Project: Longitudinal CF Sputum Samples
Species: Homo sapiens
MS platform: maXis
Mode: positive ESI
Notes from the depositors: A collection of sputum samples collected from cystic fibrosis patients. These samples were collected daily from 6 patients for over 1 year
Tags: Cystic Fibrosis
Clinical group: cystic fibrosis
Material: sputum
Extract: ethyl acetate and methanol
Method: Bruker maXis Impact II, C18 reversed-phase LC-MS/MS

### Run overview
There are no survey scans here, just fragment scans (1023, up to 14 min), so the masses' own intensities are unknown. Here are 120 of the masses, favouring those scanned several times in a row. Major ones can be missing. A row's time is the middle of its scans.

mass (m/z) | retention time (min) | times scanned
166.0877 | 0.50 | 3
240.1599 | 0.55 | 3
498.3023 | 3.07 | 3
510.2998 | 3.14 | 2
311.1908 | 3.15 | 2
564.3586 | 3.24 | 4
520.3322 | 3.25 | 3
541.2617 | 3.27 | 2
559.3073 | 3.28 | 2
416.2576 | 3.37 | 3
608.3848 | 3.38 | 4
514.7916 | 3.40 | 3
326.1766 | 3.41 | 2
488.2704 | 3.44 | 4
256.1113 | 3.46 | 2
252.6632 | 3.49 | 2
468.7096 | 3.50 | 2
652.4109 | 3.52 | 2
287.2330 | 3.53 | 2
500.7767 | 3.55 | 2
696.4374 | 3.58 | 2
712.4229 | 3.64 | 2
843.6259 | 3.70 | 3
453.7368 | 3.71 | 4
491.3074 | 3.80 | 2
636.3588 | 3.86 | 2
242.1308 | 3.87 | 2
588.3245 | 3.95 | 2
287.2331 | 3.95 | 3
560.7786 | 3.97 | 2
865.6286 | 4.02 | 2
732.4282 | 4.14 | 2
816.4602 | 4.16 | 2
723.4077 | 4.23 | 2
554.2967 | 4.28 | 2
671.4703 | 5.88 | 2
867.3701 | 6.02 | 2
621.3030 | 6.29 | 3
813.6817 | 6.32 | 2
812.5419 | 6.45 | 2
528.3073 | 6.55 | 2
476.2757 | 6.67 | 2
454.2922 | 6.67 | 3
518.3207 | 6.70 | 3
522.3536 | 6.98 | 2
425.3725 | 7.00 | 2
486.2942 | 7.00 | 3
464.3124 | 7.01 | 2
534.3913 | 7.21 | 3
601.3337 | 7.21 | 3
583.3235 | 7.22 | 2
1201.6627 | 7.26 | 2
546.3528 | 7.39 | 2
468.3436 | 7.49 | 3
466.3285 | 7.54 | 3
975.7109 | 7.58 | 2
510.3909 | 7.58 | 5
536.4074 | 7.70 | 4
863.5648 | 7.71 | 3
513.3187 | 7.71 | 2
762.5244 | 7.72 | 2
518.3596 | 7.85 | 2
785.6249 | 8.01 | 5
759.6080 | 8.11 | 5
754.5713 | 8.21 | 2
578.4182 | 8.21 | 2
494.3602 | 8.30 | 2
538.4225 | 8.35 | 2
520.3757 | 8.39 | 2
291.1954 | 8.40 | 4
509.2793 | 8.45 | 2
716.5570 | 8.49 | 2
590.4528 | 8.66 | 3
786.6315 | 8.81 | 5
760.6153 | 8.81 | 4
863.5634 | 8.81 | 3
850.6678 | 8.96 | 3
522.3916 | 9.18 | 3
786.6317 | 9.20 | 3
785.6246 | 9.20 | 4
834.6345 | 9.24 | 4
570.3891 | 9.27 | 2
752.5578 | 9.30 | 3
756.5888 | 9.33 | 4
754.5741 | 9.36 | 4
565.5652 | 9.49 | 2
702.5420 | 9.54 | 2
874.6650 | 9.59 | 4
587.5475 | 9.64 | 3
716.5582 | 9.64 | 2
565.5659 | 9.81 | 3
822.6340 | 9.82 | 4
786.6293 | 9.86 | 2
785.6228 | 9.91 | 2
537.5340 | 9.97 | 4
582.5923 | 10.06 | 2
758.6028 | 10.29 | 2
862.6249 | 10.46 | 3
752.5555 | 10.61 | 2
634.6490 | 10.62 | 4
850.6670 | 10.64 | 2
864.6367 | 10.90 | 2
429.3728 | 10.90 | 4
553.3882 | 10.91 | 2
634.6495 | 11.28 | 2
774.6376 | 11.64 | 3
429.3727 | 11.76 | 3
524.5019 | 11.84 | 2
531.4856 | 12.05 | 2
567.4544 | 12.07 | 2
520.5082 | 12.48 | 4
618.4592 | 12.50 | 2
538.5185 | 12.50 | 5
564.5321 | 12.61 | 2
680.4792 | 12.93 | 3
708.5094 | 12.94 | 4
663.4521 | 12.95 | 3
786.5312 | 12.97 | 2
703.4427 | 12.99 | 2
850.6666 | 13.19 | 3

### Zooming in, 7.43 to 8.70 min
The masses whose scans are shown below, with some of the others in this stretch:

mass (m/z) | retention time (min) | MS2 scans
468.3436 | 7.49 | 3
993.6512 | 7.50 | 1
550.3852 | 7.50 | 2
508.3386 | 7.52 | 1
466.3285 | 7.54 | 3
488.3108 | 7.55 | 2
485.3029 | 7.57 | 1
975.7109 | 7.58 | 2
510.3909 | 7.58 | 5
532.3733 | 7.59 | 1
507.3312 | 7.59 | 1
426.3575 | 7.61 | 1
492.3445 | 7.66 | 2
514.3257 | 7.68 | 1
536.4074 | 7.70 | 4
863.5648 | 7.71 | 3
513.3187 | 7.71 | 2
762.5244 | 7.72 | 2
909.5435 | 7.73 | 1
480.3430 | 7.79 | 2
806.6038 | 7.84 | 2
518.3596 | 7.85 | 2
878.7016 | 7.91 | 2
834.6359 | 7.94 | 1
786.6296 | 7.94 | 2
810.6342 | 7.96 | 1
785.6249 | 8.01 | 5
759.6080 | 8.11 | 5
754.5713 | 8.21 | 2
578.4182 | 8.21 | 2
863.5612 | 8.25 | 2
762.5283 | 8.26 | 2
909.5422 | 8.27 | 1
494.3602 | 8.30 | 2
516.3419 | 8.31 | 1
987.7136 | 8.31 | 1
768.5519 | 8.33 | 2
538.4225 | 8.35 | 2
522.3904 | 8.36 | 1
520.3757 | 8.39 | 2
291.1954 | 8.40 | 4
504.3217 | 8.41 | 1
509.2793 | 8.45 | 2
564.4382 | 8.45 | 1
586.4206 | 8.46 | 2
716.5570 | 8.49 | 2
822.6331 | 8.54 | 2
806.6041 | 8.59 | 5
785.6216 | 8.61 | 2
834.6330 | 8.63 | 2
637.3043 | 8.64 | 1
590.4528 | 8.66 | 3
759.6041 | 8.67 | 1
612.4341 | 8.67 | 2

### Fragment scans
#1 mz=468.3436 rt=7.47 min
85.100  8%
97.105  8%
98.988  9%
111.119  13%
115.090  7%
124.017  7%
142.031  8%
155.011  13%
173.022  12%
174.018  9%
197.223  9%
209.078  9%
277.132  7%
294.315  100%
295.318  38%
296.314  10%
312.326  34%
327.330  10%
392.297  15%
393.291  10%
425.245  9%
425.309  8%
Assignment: Ion formula C23H51NO6P+; adduct and structure open.
Fragment ions: m/z 124.017 C2H7NO3P+; m/z 155.011 C3H8O5P+; m/z 173.022 C3H10O6P+; m/z 174.018 C2H9NO6P+; m/z 294.315 C20H40N+; m/z 312.326 C20H42NO+

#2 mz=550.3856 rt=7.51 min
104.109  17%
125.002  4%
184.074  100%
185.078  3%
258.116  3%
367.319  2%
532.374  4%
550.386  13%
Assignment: LPC 20:1, C28H56NO7P, [M+H]+; lysophosphatidylcholine by its class-specific fragments.
Fragment ions: m/z 184.074 C5H15NO4P+; m/z 550.386 C28H57NO7P+ (precursor)

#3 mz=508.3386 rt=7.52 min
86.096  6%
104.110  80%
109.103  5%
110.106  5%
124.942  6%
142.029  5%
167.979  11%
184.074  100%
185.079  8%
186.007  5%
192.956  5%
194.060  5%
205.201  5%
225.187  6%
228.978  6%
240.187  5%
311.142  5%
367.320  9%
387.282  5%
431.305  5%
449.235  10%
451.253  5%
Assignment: Ion formula C25H51NO7P+; adduct and structure open. Likely class: Glycerophospholipids.
Fragment ions: m/z 86.096 C5H12N+; m/z 184.074 C5H15NO4P+; m/z 194.060 C6H13NO4P+; m/z 225.187 C14H25O2+

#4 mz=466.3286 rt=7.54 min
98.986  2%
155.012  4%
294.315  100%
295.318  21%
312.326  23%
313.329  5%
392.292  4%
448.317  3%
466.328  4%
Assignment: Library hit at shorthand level: LPE O-18:1 | C23H48NO6P | [M+H]+. Class: ether lysophosphatidylethanolamine.
Fragment ions: m/z 155.012 C3H8O5P+; m/z 312.326 C20H42NO+; m/z 392.292 C20H43NO4P+ (C3H6O2 lost); m/z 466.328 C23H49NO6P+ (precursor)

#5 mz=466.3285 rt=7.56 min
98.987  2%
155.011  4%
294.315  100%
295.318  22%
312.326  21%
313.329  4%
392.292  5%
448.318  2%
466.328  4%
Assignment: C23H48NO6P, seen as [M+H]+: LPE O-18:1. The chain is known only by its carbons and double bonds.
Fragment ions: m/z 155.011 C3H8O5P+; m/z 294.315 C20H40N+; m/z 466.328 C23H49NO6P+ (precursor)

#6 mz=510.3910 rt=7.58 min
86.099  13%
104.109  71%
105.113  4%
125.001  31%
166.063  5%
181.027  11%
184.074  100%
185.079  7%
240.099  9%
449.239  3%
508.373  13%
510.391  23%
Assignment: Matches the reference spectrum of LPC O-18:0: C26H56NO6P, ion [M+H]+. Branching and the place of the chain on the backbone are not determined.
Fragment ions: m/z 125.001 C2H6O4P+; m/z 181.027 C5H10O5P+; m/z 184.074 C5H15NO4P+; m/z 510.391 C26H57NO6P+ (precursor)

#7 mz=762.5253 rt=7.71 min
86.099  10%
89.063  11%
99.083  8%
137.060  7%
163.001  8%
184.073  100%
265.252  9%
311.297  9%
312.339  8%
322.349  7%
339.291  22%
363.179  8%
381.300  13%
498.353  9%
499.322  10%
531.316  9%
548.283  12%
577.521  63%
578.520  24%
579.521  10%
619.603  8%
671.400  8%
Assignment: [M+H]+ of PS 34:1, C40H76NO10P (rule-based lipid annotation). Only the total of carbons and double bonds is known.
Fragment ions: m/z 137.060 C8H9O2+; m/z 163.001 CH8O7P+; m/z 265.252 C18H33O+; m/z 311.297 C20H39O2+; m/z 322.349 C22H44N+; m/z 339.291 C21H39O3+; m/z 363.179 C13H32O9P+; m/z 381.300 C23H41O4+; m/z 499.322 C27H48O6P+; m/z 577.521 C37H69O4+; m/z 578.520 C36H68NO4+

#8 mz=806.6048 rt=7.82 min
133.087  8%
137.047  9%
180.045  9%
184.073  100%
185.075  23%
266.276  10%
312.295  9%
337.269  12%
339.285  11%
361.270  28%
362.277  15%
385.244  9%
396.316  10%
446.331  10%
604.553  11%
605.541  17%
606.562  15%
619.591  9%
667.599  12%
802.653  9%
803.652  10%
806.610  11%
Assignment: Best ion formula, uncertain: C47H85NO7P+. Likely class: Glycerophospholipids.
Fragment ions: m/z 184.073 C5H15NO4P+; m/z 446.331 C27H44NO4+; m/z 806.610 C47H85NO7P+ (precursor)

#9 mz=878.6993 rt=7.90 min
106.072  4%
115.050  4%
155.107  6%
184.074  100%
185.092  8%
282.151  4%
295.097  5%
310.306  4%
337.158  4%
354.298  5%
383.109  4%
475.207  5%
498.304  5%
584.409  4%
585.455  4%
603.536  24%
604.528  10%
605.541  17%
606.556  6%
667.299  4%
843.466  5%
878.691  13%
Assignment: [M+H]+ of PC O-44:5, C52H96NO7P (rule-based lipid annotation).
Fragment ions: m/z 155.107 C9H15O2+; m/z 184.074 C5H15NO4P+; m/z 282.151 C18H20NO2+; m/z 295.097 C18H15O4+; m/z 337.158 C18H26O4P+; m/z 584.409 C32H59NO6P+; m/z 603.536 C39H71O4+

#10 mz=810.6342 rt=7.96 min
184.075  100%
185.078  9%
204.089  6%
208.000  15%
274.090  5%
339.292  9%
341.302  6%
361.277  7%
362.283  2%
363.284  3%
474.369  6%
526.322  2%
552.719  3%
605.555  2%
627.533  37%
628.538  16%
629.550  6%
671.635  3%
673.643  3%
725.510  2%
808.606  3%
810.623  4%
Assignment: Best ion formula, uncertain: C47H89NO7P+.
Fragment ions: m/z 184.075 C5H15NO4P+; m/z 339.292 C21H39O3+; m/z 361.277 C23H37O3+; m/z 629.550 C41H73O4+

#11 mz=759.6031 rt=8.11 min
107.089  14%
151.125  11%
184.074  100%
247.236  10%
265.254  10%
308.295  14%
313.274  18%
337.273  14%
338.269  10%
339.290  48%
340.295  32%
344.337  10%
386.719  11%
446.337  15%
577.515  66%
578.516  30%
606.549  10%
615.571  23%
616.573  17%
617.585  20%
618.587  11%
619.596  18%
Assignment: Precursor loses C2H8NO4P to 618.587. By mass alone: 151.125 C9H15N2+.

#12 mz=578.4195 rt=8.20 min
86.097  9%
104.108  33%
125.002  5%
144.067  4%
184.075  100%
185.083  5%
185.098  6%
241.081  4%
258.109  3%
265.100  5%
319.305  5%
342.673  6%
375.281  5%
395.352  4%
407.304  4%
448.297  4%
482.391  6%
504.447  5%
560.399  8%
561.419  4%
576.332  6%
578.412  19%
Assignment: [M+H]+ of LPC 22:1, C30H60NO7P (rule-based lipid annotation). Double-bond position and branching are not determined.
Fragment ions: m/z 86.097 C5H12N+; m/z 104.108 C5H14NO+; m/z 184.075 C5H15NO4P+; m/z 185.098 C13H13O+; m/z 265.100 C14H18O3P+

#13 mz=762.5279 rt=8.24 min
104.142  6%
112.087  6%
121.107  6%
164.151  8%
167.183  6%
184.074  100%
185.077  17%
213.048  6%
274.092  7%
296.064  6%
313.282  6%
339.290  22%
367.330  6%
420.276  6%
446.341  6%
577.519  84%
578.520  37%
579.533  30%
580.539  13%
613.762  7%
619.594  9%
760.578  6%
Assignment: phosphatidylserine; PS 34:1; C40H76NO10P; [M+H]+. Only the total of carbons and double bonds is known.
Fragment ions: m/z 274.092 C11H16NO7+; m/z 339.290 C21H39O3+; m/z 446.341 C24H49NO4P+; m/z 577.519 C37H69O4+

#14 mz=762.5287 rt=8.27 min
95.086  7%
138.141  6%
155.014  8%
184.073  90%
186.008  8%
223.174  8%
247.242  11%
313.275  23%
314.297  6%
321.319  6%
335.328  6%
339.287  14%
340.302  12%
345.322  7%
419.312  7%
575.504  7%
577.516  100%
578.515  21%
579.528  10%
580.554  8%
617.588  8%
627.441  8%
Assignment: Ion C40H77NO10P+, likely [M+H]+ of C40H76NO10P; structure open.
Fragment ions: m/z 95.086 C7H11+; m/z 313.275 C19H37O3+; m/z 340.302 C24H38N+; m/z 575.504 C37H67O4+; m/z 578.515 C36H68NO4+; m/z 627.441 C35H64O7P+

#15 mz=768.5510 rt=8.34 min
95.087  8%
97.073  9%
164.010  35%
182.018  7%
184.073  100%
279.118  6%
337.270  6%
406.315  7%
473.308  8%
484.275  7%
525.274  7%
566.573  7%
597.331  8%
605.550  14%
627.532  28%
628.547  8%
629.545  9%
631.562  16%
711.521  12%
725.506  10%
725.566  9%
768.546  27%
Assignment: Best ion formula, uncertain: C43H79NO8P+. Likely class: Glycerophospholipids.
Fragment ions: m/z 184.073 C5H15NO4P+; m/z 279.118 C22H15+; m/z 406.315 C28H40NO+; m/z 473.308 C25H46O6P+; m/z 605.550 C39H73O4+; m/z 628.547 C37H75NO4P+; m/z 711.521 C40H74NO7P+•; m/z 725.506 C40H72NO8P+•

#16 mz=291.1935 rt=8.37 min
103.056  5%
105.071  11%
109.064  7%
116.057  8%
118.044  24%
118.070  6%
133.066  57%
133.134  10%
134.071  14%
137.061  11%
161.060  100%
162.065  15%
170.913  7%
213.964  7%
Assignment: Putatively Octinoxate (C18H26O3, [M+H]+): CCCCC(CC)COC(=O)C=Cc1ccc(OC)cc1 No standard was run, so an isomer is possible.
Fragment ions: m/z 137.061 C8H9O2+; m/z 161.060 C10H9O2+ (piece *C(=O)C=Cc1ccc(OC)cc1)

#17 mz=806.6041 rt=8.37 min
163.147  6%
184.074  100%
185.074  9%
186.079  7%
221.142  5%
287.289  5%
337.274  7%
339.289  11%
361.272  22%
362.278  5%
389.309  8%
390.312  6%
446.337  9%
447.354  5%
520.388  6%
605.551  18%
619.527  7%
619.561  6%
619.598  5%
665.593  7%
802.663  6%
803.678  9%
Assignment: Best ion formula, uncertain: C47H85NO7P+. Likely class: Glycerophospholipids.
Fragment ions: m/z 184.074 C5H15NO4P+; m/z 337.274 C21H37O3+; m/z 339.289 C21H39O3+; m/z 605.551 C39H73O4+; m/z 619.527 C39H72O3P+; m/z 665.593 C45H77O3+

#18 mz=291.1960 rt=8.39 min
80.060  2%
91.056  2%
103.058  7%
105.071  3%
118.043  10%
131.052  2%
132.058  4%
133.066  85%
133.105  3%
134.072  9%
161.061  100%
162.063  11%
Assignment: Neutral formula C18H26O3 ([M+H]+); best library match Octinoxate, SMILES c1(C=CC(=O)OCC(CC)CCCC)ccc(OC)cc1.
Fragment ions: m/z 133.066 C9H9O+ (piece *C=Cc1ccc(OC)cc1); m/z 161.061 C10H9O2+ (piece *C(=O)C=Cc1ccc(OC)cc1)

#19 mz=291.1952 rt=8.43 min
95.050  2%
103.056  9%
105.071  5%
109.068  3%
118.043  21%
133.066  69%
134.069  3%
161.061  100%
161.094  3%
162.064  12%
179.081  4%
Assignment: [M+H]+, C18H26O3, c1cc(C=CC(=O)OCC(CC)CCCC)ccc1OC, Octinoxate [level 2].
Fragment ions: m/z 118.043 C8H6O+•; m/z 133.066 C9H9O+ (piece *C=Cc1ccc(OC)cc1); m/z 161.061 C10H9O2+ (piece *C(=O)C=Cc1ccc(OC)cc1)

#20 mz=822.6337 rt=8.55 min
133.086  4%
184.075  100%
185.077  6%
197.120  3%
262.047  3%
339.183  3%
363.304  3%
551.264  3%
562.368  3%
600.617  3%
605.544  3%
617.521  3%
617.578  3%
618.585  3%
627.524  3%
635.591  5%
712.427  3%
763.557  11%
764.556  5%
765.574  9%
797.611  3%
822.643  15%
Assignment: ether phosphatidylcholine; PC O-40:5; C48H88NO7P; [M+H]+.
Fragment ions: m/z 184.075 C5H15NO4P+; m/z 822.643 C48H89NO7P+ (precursor)

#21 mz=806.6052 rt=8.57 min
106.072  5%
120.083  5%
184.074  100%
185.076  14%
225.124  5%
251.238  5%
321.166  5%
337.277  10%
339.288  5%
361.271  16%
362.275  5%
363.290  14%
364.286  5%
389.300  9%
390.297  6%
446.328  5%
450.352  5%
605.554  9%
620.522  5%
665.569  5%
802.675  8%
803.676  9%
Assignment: Best ion formula, uncertain: C47H85NO7P+. Likely class: Glycerophospholipids.
Fragment ions: m/z 184.074 C5H15NO4P+; m/z 251.238 C17H31O+; m/z 321.166 C25H21+; m/z 337.277 C21H37O3+; m/z 363.290 C23H39O3+; m/z 364.286 C22H38NO3+; m/z 446.328 C27H44NO4+; m/z 605.554 C39H73O4+; m/z 620.522 C38H71NO3P+; m/z 665.569 C41H78O4P+

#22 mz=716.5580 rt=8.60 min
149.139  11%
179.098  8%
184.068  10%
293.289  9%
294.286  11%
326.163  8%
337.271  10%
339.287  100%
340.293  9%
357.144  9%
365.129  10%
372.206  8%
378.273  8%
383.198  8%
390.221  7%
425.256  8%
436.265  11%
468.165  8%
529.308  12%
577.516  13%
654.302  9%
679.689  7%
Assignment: Best ion formula, uncertain: C40H79NO7P+. A better scan would help confirm this.

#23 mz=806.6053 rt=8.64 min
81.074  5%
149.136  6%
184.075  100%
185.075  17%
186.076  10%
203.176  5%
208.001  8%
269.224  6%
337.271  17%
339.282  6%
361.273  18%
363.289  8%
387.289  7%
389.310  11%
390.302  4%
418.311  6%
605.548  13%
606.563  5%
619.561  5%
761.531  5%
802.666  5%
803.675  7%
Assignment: Best ion formula, uncertain: C47H85NO7P+. Likely class: Glycerophospholipids.
Fragment ions: m/z 184.075 C5H15NO4P+; m/z 186.076 C8H12NO4+; m/z 208.001 C5H7NO6P+; m/z 390.302 C24H40NO3+

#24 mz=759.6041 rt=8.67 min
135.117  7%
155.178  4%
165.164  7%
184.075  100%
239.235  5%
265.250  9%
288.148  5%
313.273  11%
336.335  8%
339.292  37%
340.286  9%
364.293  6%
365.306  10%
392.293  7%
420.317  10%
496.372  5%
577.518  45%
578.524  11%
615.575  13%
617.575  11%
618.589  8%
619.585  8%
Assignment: By mass alone: 165.164 C12H21+, 135.117 C10H15+.

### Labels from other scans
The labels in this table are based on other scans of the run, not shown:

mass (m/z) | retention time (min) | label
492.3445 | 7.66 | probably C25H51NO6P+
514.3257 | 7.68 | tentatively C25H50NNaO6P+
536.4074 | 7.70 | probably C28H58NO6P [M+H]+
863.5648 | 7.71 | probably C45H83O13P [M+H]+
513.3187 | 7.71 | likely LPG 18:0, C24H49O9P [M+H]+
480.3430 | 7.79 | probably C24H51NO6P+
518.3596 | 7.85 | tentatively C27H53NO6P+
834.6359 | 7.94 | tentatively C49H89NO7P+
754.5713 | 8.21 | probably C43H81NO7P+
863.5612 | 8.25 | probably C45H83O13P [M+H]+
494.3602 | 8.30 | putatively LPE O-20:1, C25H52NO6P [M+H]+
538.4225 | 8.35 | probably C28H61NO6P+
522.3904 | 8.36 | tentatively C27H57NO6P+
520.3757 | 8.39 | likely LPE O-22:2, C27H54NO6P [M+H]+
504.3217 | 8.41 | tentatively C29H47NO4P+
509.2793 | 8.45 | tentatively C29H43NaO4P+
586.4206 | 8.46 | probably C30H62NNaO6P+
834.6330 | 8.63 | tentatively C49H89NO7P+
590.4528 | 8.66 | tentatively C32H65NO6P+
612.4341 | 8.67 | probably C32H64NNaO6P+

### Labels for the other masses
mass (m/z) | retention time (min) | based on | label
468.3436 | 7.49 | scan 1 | C23H51NO6P+
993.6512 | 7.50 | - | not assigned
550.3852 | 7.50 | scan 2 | LPC 20:1, C28H56NO7P [M+H]+
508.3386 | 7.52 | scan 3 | C25H51NO7P+
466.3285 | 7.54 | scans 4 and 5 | putatively LPE O-18:1, C23H48NO6P [M+H]+
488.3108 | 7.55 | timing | probably [M+Na]+ of the molecule that gives 466.3285 (putatively LPE O-18:1)
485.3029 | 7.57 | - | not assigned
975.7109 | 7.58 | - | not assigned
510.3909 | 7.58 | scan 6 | putatively LPC O-18:0, C26H56NO6P [M+H]+
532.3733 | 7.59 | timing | probably [M+Na]+ of the molecule that gives 510.3909 (putatively LPC O-18:0)
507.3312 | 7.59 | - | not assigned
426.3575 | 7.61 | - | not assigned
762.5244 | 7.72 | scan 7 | PS 34:1, C40H76NO10P [M+H]+
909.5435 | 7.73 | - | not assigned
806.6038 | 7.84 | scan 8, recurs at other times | tentatively C47H85NO7P+ (perhaps background, or a peak's tail)
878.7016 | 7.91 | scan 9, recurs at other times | PC O-44:5, C52H96NO7P [M+H]+ (perhaps background, or a peak's tail)
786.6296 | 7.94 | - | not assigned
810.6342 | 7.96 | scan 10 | tentatively C47H89NO7P+
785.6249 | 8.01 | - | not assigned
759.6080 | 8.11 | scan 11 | not assigned
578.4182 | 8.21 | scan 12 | LPC 22:1, C30H60NO7P [M+H]+
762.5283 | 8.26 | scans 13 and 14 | PS 34:1, C40H76NO10P [M+H]+
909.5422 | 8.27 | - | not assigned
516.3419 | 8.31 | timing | probably [M+Na]+ of the molecule that gives 494.3602 (putatively LPE O-20:1)
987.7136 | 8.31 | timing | probably [2M+H]+ of the molecule that gives 494.3602 (putatively LPE O-20:1)
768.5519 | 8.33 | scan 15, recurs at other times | tentatively C43H79NO8P+ (perhaps background, or a peak's tail)
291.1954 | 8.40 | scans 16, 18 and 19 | putatively Octinoxate, C18H26O3 [M+H]+, usually a lab contaminant
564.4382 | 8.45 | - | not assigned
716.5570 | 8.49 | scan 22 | tentatively C40H79NO7P+
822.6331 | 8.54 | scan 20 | PC O-40:5, C48H88NO7P [M+H]+
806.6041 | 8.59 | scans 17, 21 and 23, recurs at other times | tentatively C47H85NO7P+ (perhaps background, or a peak's tail)
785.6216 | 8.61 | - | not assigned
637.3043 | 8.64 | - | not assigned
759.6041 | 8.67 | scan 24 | not assigned

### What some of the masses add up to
- At 7.54 min, 2 masses probably come from one molecule, putatively LPE O-18:1 (C23H48NO6P): 466.3285 [M+H]+ and 488.3108 [M+Na]+.
- At 7.58 min, 2 masses probably come from one molecule, putatively LPC O-18:0 (C26H56NO6P): 510.3909 [M+H]+ and 532.3733 [M+Na]+.
- At 8.30 min, 3 masses probably come from one molecule, putatively LPE O-20:1 (C25H52NO6P): 494.3602 [M+H]+, 516.3419 [M+Na]+ and 987.7136 [2M+H]+.